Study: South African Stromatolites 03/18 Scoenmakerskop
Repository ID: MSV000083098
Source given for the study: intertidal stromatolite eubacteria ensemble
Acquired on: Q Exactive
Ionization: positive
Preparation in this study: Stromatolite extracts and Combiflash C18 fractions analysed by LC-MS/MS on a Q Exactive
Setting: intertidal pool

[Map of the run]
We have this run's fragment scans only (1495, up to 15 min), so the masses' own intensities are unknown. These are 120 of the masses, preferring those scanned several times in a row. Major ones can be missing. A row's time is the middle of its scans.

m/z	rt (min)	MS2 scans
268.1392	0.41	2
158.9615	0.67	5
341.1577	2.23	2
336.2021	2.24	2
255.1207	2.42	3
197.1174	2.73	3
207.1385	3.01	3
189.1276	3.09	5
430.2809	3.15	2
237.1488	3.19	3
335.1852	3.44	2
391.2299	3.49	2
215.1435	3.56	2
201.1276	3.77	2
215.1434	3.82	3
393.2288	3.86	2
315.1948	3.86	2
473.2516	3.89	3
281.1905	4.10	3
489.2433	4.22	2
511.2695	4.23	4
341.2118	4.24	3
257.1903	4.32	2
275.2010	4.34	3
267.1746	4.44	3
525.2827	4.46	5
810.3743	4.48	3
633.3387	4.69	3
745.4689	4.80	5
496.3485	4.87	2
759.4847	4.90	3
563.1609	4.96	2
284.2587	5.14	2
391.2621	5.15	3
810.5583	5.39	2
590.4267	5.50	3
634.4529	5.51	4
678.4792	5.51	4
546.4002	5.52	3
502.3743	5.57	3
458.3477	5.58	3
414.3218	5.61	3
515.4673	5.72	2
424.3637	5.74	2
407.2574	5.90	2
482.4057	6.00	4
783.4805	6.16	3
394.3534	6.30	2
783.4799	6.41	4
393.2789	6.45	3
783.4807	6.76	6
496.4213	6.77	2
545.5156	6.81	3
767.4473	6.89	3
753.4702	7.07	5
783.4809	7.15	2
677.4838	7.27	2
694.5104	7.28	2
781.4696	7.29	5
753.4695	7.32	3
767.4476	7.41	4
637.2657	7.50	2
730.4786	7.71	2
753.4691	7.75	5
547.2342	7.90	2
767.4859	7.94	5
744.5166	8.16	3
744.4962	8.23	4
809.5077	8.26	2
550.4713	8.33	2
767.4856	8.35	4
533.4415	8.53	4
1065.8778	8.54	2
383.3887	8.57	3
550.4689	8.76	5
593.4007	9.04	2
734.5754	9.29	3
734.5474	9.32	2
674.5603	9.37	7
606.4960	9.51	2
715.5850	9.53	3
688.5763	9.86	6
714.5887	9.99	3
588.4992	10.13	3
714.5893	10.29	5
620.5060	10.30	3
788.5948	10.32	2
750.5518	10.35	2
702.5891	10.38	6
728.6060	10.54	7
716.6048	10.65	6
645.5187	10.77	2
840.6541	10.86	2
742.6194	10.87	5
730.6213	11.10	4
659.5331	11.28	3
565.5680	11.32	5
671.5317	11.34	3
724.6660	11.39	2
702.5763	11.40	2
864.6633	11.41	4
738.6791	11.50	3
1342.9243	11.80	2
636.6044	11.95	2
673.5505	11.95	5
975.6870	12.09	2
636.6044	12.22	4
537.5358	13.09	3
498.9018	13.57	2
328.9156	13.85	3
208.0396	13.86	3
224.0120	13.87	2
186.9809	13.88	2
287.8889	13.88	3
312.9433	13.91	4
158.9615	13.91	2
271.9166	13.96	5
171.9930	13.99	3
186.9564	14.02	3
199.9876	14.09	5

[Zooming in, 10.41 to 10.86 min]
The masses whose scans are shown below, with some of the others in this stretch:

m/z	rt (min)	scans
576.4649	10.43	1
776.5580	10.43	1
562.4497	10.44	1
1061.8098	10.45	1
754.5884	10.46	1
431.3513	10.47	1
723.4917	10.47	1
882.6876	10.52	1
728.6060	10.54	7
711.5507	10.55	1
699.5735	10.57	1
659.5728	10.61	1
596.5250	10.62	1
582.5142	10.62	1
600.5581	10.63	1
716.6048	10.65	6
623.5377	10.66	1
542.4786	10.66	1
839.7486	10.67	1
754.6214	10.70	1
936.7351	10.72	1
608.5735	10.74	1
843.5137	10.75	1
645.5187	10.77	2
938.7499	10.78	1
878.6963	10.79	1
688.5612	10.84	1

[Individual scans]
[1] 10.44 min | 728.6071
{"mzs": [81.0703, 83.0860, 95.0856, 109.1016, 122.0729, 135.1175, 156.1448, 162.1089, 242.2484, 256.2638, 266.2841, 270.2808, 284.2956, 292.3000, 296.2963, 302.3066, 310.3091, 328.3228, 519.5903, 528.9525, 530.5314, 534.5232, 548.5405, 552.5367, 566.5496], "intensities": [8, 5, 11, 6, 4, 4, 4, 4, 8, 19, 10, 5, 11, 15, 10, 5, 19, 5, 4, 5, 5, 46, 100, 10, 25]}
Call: The ion is C42H82NO8+.
Assigned peaks: m/z 81.0703 C6H9+; m/z 83.0860 C6H11+; m/z 95.0856 C7H11+; m/z 109.1016 C8H13+; m/z 135.1175 C10H15+; m/z 242.2484 C15H32NO+; m/z 256.2638 C16H34NO+; m/z 266.2841 C18H36N+; m/z 284.2956 C18H38NO+; m/z 292.3000 C20H38N+; m/z 296.2963 C19H38NO+; m/z 302.3066 C18H40NO2+; m/z 530.5314 C36H68NO+; m/z 534.5232 C35H68NO2+; m/z 548.5405 C36H70NO2+; m/z 552.5367 C35H70NO3+; m/z 566.5496 C36H72NO3+

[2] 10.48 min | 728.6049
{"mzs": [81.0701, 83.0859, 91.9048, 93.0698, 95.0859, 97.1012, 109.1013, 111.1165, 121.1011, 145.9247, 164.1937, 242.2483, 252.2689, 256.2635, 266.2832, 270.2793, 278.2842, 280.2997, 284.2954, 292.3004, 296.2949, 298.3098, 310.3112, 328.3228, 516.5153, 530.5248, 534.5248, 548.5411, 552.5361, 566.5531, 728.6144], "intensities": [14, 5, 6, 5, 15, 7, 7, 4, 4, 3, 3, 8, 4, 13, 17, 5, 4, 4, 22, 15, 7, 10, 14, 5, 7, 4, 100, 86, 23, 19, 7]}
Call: The ion is C42H82NO8+.
Assigned peaks: m/z 81.0701 C6H9+; m/z 83.0859 C6H11+; m/z 93.0698 C7H9+; m/z 95.0859 C7H11+; m/z 97.1012 C7H13+; m/z 109.1013 C8H13+; m/z 111.1165 C8H15+; m/z 242.2483 C15H32NO+; m/z 256.2635 C16H34NO+; m/z 270.2793 C17H36NO+; m/z 278.2842 C19H36N+; m/z 284.2954 C18H38NO+; m/z 292.3004 C20H38N+; m/z 296.2949 C19H38NO+; m/z 298.3098 C19H40NO+; m/z 310.3112 C20H40NO+; m/z 516.5153 C35H66NO+; m/z 534.5248 C35H68NO2+; m/z 548.5411 C36H70NO2+; m/z 552.5361 C35H70NO3+; m/z 566.5531 C36H72NO3+

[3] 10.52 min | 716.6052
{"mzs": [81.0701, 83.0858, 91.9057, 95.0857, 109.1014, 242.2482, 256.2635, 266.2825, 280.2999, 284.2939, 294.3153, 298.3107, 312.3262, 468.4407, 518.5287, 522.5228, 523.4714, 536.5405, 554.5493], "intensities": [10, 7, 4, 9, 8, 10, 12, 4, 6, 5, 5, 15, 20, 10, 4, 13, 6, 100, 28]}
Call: [M+H]+ of HexCer 35:0;O2, C41H81NO8.
Assigned peaks: m/z 81.0701 C6H9+; m/z 83.0858 C6H11+; m/z 95.0857 C7H11+; m/z 109.1014 C8H13+; m/z 242.2482 C15H32NO+; m/z 256.2635 C16H34NO+; m/z 280.2999 C19H38N+; m/z 294.3153 C20H40N+; m/z 298.3107 C19H40NO+; m/z 312.3262 C20H42NO+; m/z 468.4407 C29H58NO3+; m/z 518.5287 C35H68NO+; m/z 523.4714 C33H63O4+; m/z 536.5405 C35H70NO2+; m/z 554.5493 C35H72NO3+

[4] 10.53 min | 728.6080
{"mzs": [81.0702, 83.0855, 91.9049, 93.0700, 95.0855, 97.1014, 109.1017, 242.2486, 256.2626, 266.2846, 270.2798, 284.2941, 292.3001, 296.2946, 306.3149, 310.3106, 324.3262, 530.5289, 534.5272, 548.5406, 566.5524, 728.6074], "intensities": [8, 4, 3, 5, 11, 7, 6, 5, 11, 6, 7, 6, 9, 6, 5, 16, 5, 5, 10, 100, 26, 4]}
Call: The ion is C42H82NO8+.
Assigned peaks: m/z 81.0702 C6H9+; m/z 93.0700 C7H9+; m/z 95.0855 C7H11+; m/z 97.1014 C7H13+; m/z 109.1017 C8H13+; m/z 242.2486 C15H32NO+; m/z 266.2846 C18H36N+; m/z 270.2798 C17H36NO+; m/z 284.2941 C18H38NO+; m/z 292.3001 C20H38N+; m/z 296.2946 C19H38NO+; m/z 306.3149 C21H40N+; m/z 310.3106 C20H40NO+; m/z 324.3262 C21H42NO+; m/z 530.5289 C36H68NO+; m/z 548.5406 C36H70NO2+; m/z 566.5524 C36H72NO3+; m/z 728.6074 C42H82NO8+ precursor

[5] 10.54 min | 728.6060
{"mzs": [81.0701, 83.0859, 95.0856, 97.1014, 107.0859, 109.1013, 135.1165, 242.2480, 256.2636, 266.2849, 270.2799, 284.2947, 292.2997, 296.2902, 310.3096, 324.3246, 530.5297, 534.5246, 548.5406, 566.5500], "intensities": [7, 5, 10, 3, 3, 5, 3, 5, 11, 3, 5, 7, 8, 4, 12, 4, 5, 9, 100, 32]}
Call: The ion is C42H82NO8+.
Assigned peaks: m/z 81.0701 C6H9+; m/z 83.0859 C6H11+; m/z 95.0856 C7H11+; m/z 109.1013 C8H13+; m/z 242.2480 C15H32NO+; m/z 256.2636 C16H34NO+; m/z 270.2799 C17H36NO+; m/z 284.2947 C18H38NO+; m/z 292.2997 C20H38N+; m/z 310.3096 C20H40NO+; m/z 530.5297 C36H68NO+; m/z 534.5246 C35H68NO2+; m/z 548.5406 C36H70NO2+; m/z 566.5500 C36H72NO3+

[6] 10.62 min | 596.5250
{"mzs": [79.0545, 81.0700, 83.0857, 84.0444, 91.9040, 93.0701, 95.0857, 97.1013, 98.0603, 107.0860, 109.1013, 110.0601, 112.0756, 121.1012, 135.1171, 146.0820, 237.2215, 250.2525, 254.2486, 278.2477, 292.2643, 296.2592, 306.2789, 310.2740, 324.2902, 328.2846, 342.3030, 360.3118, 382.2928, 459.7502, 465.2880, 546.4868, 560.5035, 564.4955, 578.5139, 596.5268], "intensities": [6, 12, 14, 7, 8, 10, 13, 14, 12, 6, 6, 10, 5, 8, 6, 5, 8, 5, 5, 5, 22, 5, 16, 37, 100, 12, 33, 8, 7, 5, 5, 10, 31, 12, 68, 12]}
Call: Probably Cer 36:2;O4, C36H69NO5, as [M+H]+.
Assigned peaks: m/z 79.0545 C6H7+; m/z 81.0700 C6H9+; m/z 83.0857 C6H11+; m/z 84.0444 C4H6NO+; m/z 93.0701 C7H9+; m/z 95.0857 C7H11+; m/z 97.1013 C7H13+; m/z 98.0603 C5H8NO+; m/z 107.0860 C8H11+; m/z 109.1013 C8H13+; m/z 110.0601 C6H8NO+; m/z 112.0756 C6H10NO+; m/z 121.1012 C9H13+; m/z 135.1171 C10H15+; m/z 146.0820 C6H12NO3+; m/z 237.2215 C16H29O+; m/z 250.2525 C17H32N+; m/z 254.2486 C16H32NO+; m/z 278.2477 C18H32NO+; m/z 292.2643 C19H34NO+; m/z 296.2592 C18H34NO2+; m/z 306.2789 C20H36NO+; m/z 310.2740 C19H36NO2+; m/z 324.2902 C20H38NO2+; m/z 328.2846 C19H38NO3+; m/z 360.3118 C20H42NO4+; m/z 546.4868 C35H64NO3+; m/z 560.5035 C36H66NO3+ loss of 2 H2O; m/z 578.5139 C36H68NO4+ loss of H2O; m/z 596.5268 C36H70NO5+ precursor

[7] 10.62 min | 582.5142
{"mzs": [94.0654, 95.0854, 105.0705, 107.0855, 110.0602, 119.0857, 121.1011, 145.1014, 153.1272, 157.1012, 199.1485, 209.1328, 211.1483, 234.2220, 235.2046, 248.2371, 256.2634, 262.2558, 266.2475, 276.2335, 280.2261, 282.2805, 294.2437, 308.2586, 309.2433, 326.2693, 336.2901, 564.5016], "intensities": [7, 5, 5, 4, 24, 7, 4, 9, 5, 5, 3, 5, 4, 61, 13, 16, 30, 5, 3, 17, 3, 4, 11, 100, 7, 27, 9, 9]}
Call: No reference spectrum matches. Formula: undetermined. By mass alone: 145.1014 C11H13+, 119.0857 C9H11+, 110.0602 C6H8NO+, 94.0654 C6H8N+.

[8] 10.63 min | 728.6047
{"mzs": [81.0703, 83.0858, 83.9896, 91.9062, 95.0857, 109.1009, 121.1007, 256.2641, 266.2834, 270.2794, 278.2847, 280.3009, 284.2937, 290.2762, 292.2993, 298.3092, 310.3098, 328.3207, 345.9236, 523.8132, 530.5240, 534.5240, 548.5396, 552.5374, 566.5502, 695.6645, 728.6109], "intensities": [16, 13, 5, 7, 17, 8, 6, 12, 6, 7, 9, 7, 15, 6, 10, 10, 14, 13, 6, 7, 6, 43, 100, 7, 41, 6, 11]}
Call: The ion is C42H82NO8+.
Assigned peaks: m/z 81.0703 C6H9+; m/z 83.0858 C6H11+; m/z 95.0857 C7H11+; m/z 109.1009 C8H13+; m/z 121.1007 C9H13+; m/z 256.2641 C16H34NO+; m/z 266.2834 C18H36N+; m/z 270.2794 C17H36NO+; m/z 278.2847 C19H36N+; m/z 280.3009 C19H38N+; m/z 292.2993 C20H38N+; m/z 310.3098 C20H40NO+; m/z 328.3207 C20H42NO2+; m/z 534.5240 C35H68NO2+; m/z 548.5396 C36H70NO2+; m/z 552.5374 C35H70NO3+; m/z 566.5502 C36H72NO3+; m/z 728.6109 C42H82NO8+ precursor

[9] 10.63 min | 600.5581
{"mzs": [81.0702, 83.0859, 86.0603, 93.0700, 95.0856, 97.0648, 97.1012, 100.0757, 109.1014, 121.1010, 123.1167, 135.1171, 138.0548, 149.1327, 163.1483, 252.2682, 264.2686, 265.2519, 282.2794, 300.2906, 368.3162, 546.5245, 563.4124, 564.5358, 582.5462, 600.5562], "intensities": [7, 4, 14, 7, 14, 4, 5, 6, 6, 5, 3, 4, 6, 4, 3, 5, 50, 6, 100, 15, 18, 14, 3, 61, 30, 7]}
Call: C36H74NO5+; most likely C36H73NO5 as [M+H]+. No structure assigned.
Assigned peaks: m/z 81.0702 C6H9+; m/z 83.0859 C6H11+; m/z 86.0603 C4H8NO+; m/z 93.0700 C7H9+; m/z 95.0856 C7H11+; m/z 97.1012 C7H13+; m/z 100.0757 C5H10NO+; m/z 109.1014 C8H13+; m/z 121.1010 C9H13+; m/z 138.0548 C7H8NO2+; m/z 252.2682 C17H34N+; m/z 264.2686 C18H34N+; m/z 265.2519 C18H33O+; m/z 282.2794 C18H36NO+; m/z 300.2906 C18H38NO2+; m/z 546.5245 C36H68NO2+ loss of 3 H2O; m/z 564.5358 C36H70NO3+ loss of 2 H2O; m/z 582.5462 C36H72NO4+ loss of H2O; m/z 600.5562 C36H74NO5+ precursor

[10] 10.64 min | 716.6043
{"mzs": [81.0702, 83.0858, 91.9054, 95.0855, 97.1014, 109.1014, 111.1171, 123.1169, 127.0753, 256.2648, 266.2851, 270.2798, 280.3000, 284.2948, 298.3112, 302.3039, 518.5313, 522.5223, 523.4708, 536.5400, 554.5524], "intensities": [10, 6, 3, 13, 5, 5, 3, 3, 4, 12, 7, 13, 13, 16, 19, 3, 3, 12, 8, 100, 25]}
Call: [M+H]+ of HexCer 35:0;O2, C41H81NO8.
Assigned peaks: m/z 81.0702 C6H9+; m/z 83.0858 C6H11+; m/z 95.0855 C7H11+; m/z 97.1014 C7H13+; m/z 109.1014 C8H13+; m/z 256.2648 C16H34NO+; m/z 266.2851 C18H36N+; m/z 270.2798 C17H36NO+; m/z 280.3000 C19H38N+; m/z 284.2948 C18H38NO+; m/z 298.3112 C19H40NO+; m/z 523.4708 C33H63O4+; m/z 536.5400 C35H70NO2+; m/z 554.5524 C35H72NO3+

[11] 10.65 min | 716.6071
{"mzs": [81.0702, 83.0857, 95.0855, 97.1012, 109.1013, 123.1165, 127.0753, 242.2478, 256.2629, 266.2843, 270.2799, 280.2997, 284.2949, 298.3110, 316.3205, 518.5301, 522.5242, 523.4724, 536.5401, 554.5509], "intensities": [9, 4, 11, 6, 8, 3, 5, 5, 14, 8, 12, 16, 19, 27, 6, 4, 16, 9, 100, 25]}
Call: [M+H]+ of HexCer 35:0;O2, C41H81NO8.
Assigned peaks: m/z 81.0702 C6H9+; m/z 83.0857 C6H11+; m/z 95.0855 C7H11+; m/z 97.1012 C7H13+; m/z 109.1013 C8H13+; m/z 127.0753 C7H11O2+; m/z 242.2478 C15H32NO+; m/z 256.2629 C16H34NO+; m/z 266.2843 C18H36N+; m/z 270.2799 C17H36NO+; m/z 280.2997 C19H38N+; m/z 284.2949 C18H38NO+; m/z 298.3110 C19H40NO+; m/z 316.3205 C19H42NO2+; m/z 522.5242 C34H68NO2+; m/z 523.4724 C33H63O4+; m/z 536.5401 C35H70NO2+; m/z 554.5509 C35H72NO3+

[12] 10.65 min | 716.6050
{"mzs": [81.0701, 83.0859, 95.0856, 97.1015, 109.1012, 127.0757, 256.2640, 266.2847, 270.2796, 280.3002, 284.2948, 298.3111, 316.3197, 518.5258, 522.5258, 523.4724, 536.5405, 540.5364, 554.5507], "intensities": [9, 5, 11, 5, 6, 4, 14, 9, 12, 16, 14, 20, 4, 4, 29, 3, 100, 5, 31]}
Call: The ion is C41H82NO8+.
Assigned peaks: m/z 81.0701 C6H9+; m/z 83.0859 C6H11+; m/z 95.0856 C7H11+; m/z 97.1015 C7H13+; m/z 109.1012 C8H13+; m/z 256.2640 C16H34NO+; m/z 266.2847 C18H36N+; m/z 270.2796 C17H36NO+; m/z 280.3002 C19H38N+; m/z 284.2948 C18H38NO+; m/z 298.3111 C19H40NO+; m/z 522.5258 C34H68NO2+; m/z 536.5405 C35H70NO2+; m/z 540.5364 C34H70NO3+; m/z 554.5507 C35H72NO3+

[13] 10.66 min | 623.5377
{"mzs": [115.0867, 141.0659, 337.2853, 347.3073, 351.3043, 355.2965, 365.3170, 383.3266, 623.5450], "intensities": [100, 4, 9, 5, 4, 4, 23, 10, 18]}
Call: C37H71N2O5+; most likely C37H70N2O5 as [M+H]+. No structure assigned.
Assigned peaks: m/z 115.0867 C5H11N2O+; m/z 337.2853 C20H37N2O2+; m/z 347.3073 C22H39N2O+; m/z 355.2965 C20H39N2O3+; m/z 365.3170 C22H41N2O2+; m/z 383.3266 C22H43N2O3+
Candidates for C37H70N2O5 [M+H]+, with the chance of each: CCCCCC=CCCCCCCCC(=O)OC(CCCCCCCC)CCCCCCCC(=O)NC(CCCN)C(=O)O: 18%; CC(C)CCCCCCCC=CCCC(=O)OC(CCCCCCCCCCCC(C)C)CC(=O)NC(CCCN)C(=O)O (in silico): 6%; something else: 76%

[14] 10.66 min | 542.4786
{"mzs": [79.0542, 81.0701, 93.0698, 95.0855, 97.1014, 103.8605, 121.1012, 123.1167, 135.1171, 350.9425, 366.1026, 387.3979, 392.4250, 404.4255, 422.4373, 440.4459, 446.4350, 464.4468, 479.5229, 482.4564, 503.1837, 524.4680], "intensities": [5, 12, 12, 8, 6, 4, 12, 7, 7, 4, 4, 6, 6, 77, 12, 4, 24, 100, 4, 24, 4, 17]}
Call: C32H64NO5+; most likely C32H63NO5 as [M+H]+. No structure assigned.
Assigned peaks: m/z 79.0542 C6H7+; m/z 81.0701 C6H9+; m/z 93.0698 C7H9+; m/z 95.0855 C7H11+; m/z 97.1014 C7H13+; m/z 121.1012 C9H13+; m/z 123.1167 C9H15+; m/z 135.1171 C10H15+; m/z 392.4250 C27H54N+; m/z 404.4255 C28H54N+; m/z 422.4373 C28H56NO+; m/z 440.4459 C28H58NO2+; m/z 446.4350 C30H56NO+; m/z 464.4468 C30H58NO2+ loss of C2H6O3; m/z 482.4564 C30H60NO3+ loss of C2H4O2; m/z 524.4680 C32H62NO4+ loss of H2O
Candidates for C32H63NO5 [M+H]+, with the chance of each: CCCCCCCCCCCCCCCCCCCCCCCCC(OC(C)=O)C(O)C(CO)NC(C)=O (in silico): 21%; something else: 79%

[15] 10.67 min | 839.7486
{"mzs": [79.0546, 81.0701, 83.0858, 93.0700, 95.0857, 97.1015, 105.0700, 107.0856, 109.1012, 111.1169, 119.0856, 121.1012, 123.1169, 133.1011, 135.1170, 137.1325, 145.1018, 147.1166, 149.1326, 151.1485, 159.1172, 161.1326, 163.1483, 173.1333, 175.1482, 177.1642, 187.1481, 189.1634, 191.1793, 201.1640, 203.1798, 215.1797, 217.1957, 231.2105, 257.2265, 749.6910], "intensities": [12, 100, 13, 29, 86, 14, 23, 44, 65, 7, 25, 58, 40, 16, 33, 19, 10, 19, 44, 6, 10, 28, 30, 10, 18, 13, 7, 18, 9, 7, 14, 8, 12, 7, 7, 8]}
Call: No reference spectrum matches. Formula: undetermined. By mass alone: 173.1333 C13H17+, 163.1483 C12H19+, 161.1326 C12H17+, 159.1172 C12H15+, 151.1485 C11H19+, 149.1326 C11H17+, 147.1166 C11H15+, 145.1018 C11H13+, 137.1325 C10H17+, 135.1170 C10H15+, 133.1011 C10H13+, 123.1169 C9H15+, 121.1012 C9H13+, 119.0856 C9H11+, 111.1169 C8H15+, 109.1012 C8H13+, 107.0856 C8H11+, 105.0700 C8H9+, 97.1015 C7H13+, 95.0857 C7H11+, 93.0700 C7H9+, 83.0858 C6H11+, 81.0701 C6H9+, 79.0546 C6H7+.

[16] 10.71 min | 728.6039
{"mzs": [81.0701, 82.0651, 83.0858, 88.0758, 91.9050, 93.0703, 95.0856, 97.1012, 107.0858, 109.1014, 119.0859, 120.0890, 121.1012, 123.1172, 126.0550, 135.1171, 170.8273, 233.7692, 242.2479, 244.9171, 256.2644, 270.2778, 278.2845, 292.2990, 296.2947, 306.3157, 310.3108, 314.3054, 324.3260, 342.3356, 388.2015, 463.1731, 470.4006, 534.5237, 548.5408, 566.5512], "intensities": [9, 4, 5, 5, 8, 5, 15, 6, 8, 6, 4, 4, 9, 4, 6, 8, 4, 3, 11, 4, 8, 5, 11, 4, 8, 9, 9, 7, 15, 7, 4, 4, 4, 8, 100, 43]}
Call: The ion is C42H82NO8+.
Assigned peaks: m/z 81.0701 C6H9+; m/z 83.0858 C6H11+; m/z 88.0758 C4H10NO+; m/z 93.0703 C7H9+; m/z 95.0856 C7H11+; m/z 97.1012 C7H13+; m/z 107.0858 C8H11+; m/z 109.1014 C8H13+; m/z 121.1012 C9H13+; m/z 126.0550 C6H8NO2+; m/z 135.1171 C10H15+; m/z 242.2479 C15H32NO+; m/z 256.2644 C16H34NO+; m/z 278.2845 C19H36N+; m/z 296.2947 C19H38NO+; m/z 306.3157 C21H40N+; m/z 310.3108 C20H40NO+; m/z 314.3054 C19H40NO2+; m/z 324.3260 C21H42NO+; m/z 534.5237 C35H68NO2+; m/z 548.5408 C36H70NO2+; m/z 566.5512 C36H72NO3+

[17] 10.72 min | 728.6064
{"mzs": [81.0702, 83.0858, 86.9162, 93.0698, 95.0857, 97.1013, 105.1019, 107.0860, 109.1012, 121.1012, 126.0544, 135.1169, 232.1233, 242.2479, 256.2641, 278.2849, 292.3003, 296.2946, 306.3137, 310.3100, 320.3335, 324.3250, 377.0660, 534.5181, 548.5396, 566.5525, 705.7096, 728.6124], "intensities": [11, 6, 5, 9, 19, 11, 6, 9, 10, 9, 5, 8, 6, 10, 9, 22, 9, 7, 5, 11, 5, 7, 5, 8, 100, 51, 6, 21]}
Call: The ion is C42H82NO8+.
Assigned peaks: m/z 81.0702 C6H9+; m/z 83.0858 C6H11+; m/z 93.0698 C7H9+; m/z 95.0857 C7H11+; m/z 97.1013 C7H13+; m/z 107.0860 C8H11+; m/z 109.1012 C8H13+; m/z 121.1012 C9H13+; m/z 126.0544 C6H8NO2+; m/z 135.1169 C10H15+; m/z 242.2479 C15H32NO+; m/z 256.2641 C16H34NO+; m/z 278.2849 C19H36N+; m/z 292.3003 C20H38N+; m/z 296.2946 C19H38NO+; m/z 310.3100 C20H40NO+; m/z 548.5396 C36H70NO2+; m/z 566.5525 C36H72NO3+; m/z 728.6124 C42H82NO8+ precursor

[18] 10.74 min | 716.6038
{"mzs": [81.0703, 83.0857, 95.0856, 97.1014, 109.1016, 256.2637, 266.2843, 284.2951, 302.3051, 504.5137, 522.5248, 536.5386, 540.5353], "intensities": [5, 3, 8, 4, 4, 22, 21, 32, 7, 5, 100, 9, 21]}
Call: [M+H]+ of HexCer 35:0;O2, C41H81NO8.
Assigned peaks: m/z 81.0703 C6H9+; m/z 95.0856 C7H11+; m/z 256.2637 C16H34NO+; m/z 266.2843 C18H36N+; m/z 284.2951 C18H38NO+; m/z 302.3051 C18H40NO2+; m/z 504.5137 C34H66NO+; m/z 522.5248 C34H68NO2+; m/z 536.5386 C35H70NO2+; m/z 540.5353 C34H70NO3+

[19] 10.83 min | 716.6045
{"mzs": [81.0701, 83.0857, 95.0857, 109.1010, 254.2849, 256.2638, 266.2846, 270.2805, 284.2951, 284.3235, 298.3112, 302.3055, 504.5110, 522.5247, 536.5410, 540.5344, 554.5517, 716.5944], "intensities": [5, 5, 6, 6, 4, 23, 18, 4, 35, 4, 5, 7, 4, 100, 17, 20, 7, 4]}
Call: [M+H]+ of HexCer 35:0;O2, C41H81NO8.
Assigned peaks: m/z 81.0701 C6H9+; m/z 83.0857 C6H11+; m/z 95.0857 C7H11+; m/z 109.1010 C8H13+; m/z 256.2638 C16H34NO+; m/z 266.2846 C18H36N+; m/z 284.2951 C18H38NO+; m/z 298.3112 C19H40NO+; m/z 302.3055 C18H40NO2+; m/z 522.5247 C34H68NO2+; m/z 536.5410 C35H70NO2+; m/z 540.5344 C34H70NO3+; m/z 554.5517 C35H72NO3+

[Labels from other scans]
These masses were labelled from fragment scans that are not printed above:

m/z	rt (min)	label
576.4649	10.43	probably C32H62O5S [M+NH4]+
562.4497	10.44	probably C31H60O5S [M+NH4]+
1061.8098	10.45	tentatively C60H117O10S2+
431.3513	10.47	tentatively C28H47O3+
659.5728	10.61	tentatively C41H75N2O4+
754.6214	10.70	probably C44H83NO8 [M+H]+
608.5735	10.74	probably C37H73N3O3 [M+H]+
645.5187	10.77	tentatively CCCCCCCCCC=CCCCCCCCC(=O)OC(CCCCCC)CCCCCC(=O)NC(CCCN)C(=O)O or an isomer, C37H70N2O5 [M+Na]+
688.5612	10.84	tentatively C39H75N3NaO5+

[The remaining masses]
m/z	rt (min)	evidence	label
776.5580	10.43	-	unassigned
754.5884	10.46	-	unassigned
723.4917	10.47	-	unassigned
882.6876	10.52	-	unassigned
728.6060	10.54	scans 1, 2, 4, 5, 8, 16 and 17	C42H82NO8+
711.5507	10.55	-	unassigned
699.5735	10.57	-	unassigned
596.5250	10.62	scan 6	likely Cer 36:2;O4, C36H69NO5 [M+H]+
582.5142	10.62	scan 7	unassigned
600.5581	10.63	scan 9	probably C36H73NO5 [M+H]+
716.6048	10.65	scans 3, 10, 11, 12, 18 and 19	HexCer 35:0;O2, C41H81NO8 [M+H]+
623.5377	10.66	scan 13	probably C37H70N2O5 [M+H]+
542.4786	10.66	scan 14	probably C32H63NO5 [M+H]+
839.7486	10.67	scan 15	unassigned
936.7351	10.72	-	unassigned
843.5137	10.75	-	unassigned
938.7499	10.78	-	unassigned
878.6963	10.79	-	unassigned